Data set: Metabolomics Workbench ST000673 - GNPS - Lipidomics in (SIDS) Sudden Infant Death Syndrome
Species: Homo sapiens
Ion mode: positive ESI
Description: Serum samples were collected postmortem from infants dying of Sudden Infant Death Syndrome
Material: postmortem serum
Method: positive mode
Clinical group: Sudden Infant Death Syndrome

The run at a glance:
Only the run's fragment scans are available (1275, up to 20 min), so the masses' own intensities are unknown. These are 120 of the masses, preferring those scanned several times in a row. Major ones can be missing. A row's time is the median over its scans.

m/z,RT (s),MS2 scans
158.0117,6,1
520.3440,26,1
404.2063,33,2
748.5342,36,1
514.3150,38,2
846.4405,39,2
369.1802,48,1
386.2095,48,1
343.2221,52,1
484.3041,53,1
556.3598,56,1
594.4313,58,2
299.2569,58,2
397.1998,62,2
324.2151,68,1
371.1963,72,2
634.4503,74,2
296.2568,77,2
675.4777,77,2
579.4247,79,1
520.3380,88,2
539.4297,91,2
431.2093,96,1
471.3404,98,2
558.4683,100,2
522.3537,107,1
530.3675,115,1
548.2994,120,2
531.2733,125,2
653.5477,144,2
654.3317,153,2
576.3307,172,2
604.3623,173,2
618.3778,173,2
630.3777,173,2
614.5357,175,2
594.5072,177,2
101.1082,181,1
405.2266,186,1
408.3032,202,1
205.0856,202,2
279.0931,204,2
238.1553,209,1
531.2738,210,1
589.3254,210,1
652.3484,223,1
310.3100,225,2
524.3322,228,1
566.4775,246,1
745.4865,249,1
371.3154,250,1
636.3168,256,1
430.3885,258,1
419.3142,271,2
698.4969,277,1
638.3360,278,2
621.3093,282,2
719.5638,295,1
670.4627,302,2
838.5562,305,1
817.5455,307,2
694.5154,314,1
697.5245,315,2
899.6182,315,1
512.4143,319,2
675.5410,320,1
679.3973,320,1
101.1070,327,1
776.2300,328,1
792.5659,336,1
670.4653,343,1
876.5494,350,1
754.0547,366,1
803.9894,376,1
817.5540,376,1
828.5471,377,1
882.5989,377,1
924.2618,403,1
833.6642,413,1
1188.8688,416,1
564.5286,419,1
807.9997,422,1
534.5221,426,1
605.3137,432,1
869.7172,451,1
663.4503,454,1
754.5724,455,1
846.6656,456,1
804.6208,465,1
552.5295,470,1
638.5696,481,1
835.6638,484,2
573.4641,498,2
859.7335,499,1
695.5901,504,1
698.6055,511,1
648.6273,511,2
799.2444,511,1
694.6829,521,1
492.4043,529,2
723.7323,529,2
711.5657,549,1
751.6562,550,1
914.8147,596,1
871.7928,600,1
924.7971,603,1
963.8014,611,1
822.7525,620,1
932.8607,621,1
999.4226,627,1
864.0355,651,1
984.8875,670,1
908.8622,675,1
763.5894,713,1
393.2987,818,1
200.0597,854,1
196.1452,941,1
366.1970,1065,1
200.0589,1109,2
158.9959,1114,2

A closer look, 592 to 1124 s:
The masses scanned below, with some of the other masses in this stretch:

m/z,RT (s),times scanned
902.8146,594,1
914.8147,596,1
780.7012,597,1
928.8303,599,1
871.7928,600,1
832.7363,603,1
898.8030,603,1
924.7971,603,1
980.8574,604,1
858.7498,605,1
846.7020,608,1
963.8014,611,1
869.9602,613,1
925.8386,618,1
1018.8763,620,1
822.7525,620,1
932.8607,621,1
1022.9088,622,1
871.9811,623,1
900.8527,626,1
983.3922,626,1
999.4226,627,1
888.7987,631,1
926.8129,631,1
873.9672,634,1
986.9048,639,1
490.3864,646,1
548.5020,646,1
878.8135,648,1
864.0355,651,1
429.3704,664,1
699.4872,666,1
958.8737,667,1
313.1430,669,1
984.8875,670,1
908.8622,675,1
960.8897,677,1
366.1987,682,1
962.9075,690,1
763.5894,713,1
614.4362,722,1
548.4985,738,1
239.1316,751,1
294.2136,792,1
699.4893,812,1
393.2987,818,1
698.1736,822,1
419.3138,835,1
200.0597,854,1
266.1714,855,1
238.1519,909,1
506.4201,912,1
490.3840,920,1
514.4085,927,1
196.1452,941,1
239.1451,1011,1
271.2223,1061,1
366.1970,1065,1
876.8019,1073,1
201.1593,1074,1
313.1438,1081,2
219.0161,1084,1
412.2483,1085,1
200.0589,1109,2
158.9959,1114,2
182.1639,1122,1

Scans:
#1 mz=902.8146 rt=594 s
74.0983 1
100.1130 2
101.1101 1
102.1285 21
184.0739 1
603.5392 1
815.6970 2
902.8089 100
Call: By mass alone: 102.1285 C6H16N+, 100.1130 C6H14N+.

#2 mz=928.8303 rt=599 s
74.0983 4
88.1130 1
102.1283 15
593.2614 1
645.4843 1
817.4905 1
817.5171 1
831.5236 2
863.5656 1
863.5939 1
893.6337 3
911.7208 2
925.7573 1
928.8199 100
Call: Ion formula probably C59H110NO6+. This spectrum alone may not be enough to confirm it.

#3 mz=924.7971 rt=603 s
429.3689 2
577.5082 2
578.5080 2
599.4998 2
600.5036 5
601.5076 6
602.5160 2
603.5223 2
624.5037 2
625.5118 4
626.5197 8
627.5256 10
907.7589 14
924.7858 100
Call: Ion formula probably C59H106NO6+.

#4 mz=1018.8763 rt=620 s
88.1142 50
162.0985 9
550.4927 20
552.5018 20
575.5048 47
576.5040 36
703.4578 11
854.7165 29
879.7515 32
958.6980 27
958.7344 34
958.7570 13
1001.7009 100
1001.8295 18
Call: Ion formula probably C66H116NO6+.

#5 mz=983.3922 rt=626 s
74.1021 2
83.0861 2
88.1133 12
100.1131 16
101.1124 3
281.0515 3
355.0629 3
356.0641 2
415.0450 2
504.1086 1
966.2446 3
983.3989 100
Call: By mass alone: 100.1131 C6H14N+, 83.0861 C6H11+.

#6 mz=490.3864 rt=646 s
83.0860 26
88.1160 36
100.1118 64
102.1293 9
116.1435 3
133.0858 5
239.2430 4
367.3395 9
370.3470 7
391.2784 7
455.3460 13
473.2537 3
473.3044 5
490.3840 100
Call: By mass alone: 100.1118 C6H14N+, 83.0860 C6H11+.

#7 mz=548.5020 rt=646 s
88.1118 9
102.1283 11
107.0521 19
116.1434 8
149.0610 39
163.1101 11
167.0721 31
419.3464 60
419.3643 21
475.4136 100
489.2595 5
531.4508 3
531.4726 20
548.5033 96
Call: By mass alone: 116.1434 C7H18N+, 102.1283 C6H16N+, 88.1118 C5H14N+.

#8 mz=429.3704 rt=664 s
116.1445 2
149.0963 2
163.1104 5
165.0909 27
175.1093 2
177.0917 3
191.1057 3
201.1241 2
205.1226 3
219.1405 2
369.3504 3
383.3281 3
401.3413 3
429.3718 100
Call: The ion is C29H49O2+. This scan alone may not settle the call.
Annotated peaks:
429.3718 C29H49O2+ precursor
401.3413 C27H45O2+ (C2H4 lost)
383.3281 C27H43O+ (C2H6O lost)
369.3504 C27H45+ (C2H4O2 lost)
205.1226 C13H17O2+
191.1057 C12H15O2+
177.0917 C11H13O2+
165.0909 C10H13O2+
149.0963 C10H13O+

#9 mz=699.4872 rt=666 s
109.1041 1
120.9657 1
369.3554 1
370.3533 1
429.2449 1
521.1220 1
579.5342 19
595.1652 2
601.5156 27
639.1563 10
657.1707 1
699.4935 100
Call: C37H73NaO8P+; most likely C37H73O8P as [M+Na]+. No structure assigned. Likely class: Glycerophospholipids.
Annotated peaks:
699.4935 C37H73NaO8P+ precursor
601.5156 C37H70NaO4+ (H3PO4 lost)
579.5342 C35H72NaO4+ (C2HO4P lost)

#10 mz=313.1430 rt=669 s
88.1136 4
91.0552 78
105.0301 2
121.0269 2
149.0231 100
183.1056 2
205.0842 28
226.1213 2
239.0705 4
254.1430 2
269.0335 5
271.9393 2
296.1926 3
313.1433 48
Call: Ion formula probably C19H21O4+. This spectrum alone may not be enough to confirm it.
Annotated peaks:
313.1433 C19H21O4+ precursor
239.0705 C15H11O3+ (C4H10O lost)
149.0231 C8H5O3+ (C11H16O lost)
91.0552 C7H7+
Chance of each structure for C19H20O4 [M+H]+:
Benzyl butyl phthalate, CCCCOC(=O)c1ccccc1C(=O)OCc1ccccc1: 56%
none of these: 44%

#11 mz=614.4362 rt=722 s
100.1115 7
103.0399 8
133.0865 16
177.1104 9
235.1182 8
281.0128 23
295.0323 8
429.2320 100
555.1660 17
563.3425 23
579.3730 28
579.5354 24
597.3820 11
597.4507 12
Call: By mass alone: 133.0865 C6H13O3+, 100.1115 C6H14N+. Commonly read as 133.0865 (polyethylene glycol unit), though other structures fit.

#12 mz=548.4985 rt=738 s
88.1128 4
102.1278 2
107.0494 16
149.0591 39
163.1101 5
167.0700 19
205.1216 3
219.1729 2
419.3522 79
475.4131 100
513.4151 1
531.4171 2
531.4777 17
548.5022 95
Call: Likely Irganox 1076, CCCCCCCCCCCCCCCCCCOC(=O)CCc1cc(C(C)(C)C)c(O)c(C(C)(C)C)c1 or a close isomer (C35H62O3, [M+NH4]+). Likely class: Fatty Acyls.
Annotated peaks:
548.5022 C35H66NO3+ precursor
531.4777 C35H63O3+ (NH3 lost)
475.4131 C31H55O3+ (C4H11N lost)
419.3522 C27H47O3+ (C8H19N lost)
167.0700 C9H11O3+
149.0591 C9H9O2+
107.0494 C7H7O+
Chance of each structure for C35H62O3 [M+NH4]+:
Irganox 1076, CCCCCCCCCCCCCCCCCCOC(=O)CCc1cc(C(C)(C)C)c(O)c(C(C)(C)C)c1: 39%
octadecyl 3-(2,3-ditert-butyl-4-hydroxyphenyl)propanoate, CCCCCCCCCCCCCCCCCCOC(=O)CCc1ccc(O)c(C(C)(C)C)c1C(C)(C)C: 3%
none of these: 58%

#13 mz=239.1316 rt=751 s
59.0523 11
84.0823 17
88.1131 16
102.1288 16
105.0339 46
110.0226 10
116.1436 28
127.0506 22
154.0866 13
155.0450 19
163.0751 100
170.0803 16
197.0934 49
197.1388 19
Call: Unassigned.

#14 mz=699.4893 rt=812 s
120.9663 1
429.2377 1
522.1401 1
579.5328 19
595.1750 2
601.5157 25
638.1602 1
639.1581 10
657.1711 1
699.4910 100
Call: C37H73NaO8P+; most likely C37H73O8P as [M+Na]+. No structure assigned. Likely class: Glycerophospholipids.
Annotated peaks:
699.4910 C37H73NaO8P+ precursor
601.5157 C37H70NaO4+ (H3PO4 lost)
579.5328 C35H72NaO4+ (C2HO4P lost)

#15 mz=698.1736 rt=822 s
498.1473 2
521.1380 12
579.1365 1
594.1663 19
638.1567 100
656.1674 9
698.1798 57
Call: Candidate ion formulas, none certain: C26H36NO21+, score 0.10. Neutral losses: C2H4O2 to 638.1567.

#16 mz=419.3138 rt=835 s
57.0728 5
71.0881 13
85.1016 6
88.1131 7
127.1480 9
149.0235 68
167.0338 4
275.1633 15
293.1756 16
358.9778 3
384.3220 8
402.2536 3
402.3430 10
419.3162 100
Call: By mass alone: 127.1480 C9H19+, 88.1131 C5H14N+, 85.1016 C6H13+.

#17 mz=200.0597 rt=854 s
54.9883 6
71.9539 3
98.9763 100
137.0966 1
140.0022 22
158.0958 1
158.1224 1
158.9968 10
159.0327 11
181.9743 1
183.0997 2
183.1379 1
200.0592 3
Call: Likely calcium adduct ion: CaC7H14NO3+.

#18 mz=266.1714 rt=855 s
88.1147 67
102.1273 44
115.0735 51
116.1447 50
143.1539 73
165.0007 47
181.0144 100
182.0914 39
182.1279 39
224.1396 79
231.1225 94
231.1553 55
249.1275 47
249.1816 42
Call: By mass alone: 102.1273 C6H16N+.

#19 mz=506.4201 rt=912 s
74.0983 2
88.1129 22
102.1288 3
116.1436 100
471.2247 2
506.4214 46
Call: Candidate ion formulas, none certain: C31H56NO4+, score 0.67. If right, neutral C31H55NO4, [M+H]+. Under C31H56NO4+: peaks explained: 116.1436 C7H18N+, 88.1129 C5H14N+.

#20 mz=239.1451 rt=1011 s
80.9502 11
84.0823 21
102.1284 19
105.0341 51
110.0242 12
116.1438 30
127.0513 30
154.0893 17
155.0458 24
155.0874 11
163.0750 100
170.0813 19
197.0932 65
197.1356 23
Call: Neutral losses: C2H2O to 197.1356.

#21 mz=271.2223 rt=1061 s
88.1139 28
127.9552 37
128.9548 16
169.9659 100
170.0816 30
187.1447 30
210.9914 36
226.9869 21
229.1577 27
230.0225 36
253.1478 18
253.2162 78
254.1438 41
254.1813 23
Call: Unassigned.

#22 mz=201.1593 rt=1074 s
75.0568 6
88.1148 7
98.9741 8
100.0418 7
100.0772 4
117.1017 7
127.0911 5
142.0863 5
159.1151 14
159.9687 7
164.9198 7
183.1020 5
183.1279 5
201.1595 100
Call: Neutral losses: C3H9N to 142.0863. By mass alone: 117.1017 C5H13N2O+.

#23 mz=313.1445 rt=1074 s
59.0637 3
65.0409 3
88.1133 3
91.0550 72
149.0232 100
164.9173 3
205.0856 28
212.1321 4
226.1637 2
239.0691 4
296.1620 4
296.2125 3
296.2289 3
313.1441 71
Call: Likely Benzyl butyl phthalate, CCCCOC(=O)c1ccccc1C(=O)OCc1ccccc1 or a close isomer (C19H20O4, [M+H]+). Likely class: Benzene and substituted derivatives.
Annotated peaks:
313.1441 C19H21O4+ precursor
239.0691 C15H11O3+ (C4H10O lost)
205.0856 C12H13O3+ (C7H8O lost)
149.0232 C8H5O3+ (C11H16O lost)
91.0550 C7H7+
Chance of each structure for C19H20O4 [M+H]+:
Benzyl butyl phthalate, CCCCOC(=O)c1ccccc1C(=O)OCc1ccccc1: 44%
none of these: 56%

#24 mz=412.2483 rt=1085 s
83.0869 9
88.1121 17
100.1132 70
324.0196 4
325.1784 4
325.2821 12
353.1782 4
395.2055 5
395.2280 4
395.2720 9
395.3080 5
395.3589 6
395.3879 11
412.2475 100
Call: Candidate ion formulas, none certain: C25H34NO4+, score 0.14. By mass alone: 100.1132 C6H14N+, 88.1121 C5H14N+.

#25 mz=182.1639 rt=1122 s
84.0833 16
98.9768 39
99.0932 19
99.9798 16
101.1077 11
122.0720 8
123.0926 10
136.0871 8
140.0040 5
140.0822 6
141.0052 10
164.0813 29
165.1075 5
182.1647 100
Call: Ion formula probably C10H20N3+. This spectrum alone may not be enough to confirm it.

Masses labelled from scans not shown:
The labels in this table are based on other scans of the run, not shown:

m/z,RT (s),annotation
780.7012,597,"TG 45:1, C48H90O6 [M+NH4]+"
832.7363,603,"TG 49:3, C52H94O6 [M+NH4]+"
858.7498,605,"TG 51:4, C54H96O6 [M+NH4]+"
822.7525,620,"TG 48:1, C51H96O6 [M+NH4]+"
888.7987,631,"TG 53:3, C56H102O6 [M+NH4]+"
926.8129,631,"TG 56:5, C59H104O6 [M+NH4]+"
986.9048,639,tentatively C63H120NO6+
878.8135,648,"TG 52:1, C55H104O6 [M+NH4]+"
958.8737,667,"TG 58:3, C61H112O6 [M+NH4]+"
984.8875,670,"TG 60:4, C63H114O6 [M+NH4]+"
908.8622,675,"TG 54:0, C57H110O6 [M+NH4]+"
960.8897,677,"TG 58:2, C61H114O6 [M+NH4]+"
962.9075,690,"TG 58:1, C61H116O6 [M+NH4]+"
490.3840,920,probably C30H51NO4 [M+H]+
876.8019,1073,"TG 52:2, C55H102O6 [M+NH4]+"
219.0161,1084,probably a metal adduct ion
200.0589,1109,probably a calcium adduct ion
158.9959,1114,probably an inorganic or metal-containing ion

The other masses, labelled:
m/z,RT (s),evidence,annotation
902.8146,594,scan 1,not assigned
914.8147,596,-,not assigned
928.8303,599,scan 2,tentatively C59H110NO6+
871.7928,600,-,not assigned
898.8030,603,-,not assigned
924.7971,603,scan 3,tentatively C59H106NO6+
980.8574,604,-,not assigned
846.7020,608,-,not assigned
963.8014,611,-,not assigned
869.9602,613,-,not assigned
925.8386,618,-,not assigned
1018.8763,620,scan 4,tentatively C66H116NO6+
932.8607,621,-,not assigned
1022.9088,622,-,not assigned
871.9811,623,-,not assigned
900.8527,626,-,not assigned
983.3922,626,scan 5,not assigned
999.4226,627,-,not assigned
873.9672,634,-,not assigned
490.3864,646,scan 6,not assigned
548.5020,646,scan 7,not assigned
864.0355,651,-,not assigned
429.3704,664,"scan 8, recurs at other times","probably C29H49O2+ (perhaps background, or a peak's tail)"
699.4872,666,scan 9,probably C37H73O8P [M+Na]+
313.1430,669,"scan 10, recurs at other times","tentatively C19H21O4+ (perhaps background, or a peak's tail)"
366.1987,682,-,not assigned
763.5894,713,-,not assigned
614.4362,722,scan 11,not assigned
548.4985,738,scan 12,"likely Irganox 1076 or an isomer, C35H62O3 [M+NH4]+, usually a lab contaminant"
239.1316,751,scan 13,not assigned
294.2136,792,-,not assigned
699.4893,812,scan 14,probably C37H73O8P [M+Na]+
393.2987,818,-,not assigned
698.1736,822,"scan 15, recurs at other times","not assigned (perhaps background, or a peak's tail)"
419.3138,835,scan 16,not assigned
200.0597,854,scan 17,probably a calcium adduct ion
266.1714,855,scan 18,not assigned
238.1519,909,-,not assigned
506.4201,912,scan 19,not assigned
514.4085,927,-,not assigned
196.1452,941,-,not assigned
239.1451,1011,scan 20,not assigned
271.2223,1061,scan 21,not assigned
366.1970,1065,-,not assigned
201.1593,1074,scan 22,not assigned
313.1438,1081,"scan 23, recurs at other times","likely Benzyl butyl phthalate or an isomer, C19H20O4 [M+H]+, usually a lab contaminant (perhaps background, or a peak's tail)"
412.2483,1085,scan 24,not assigned
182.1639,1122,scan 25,tentatively C10H20N3+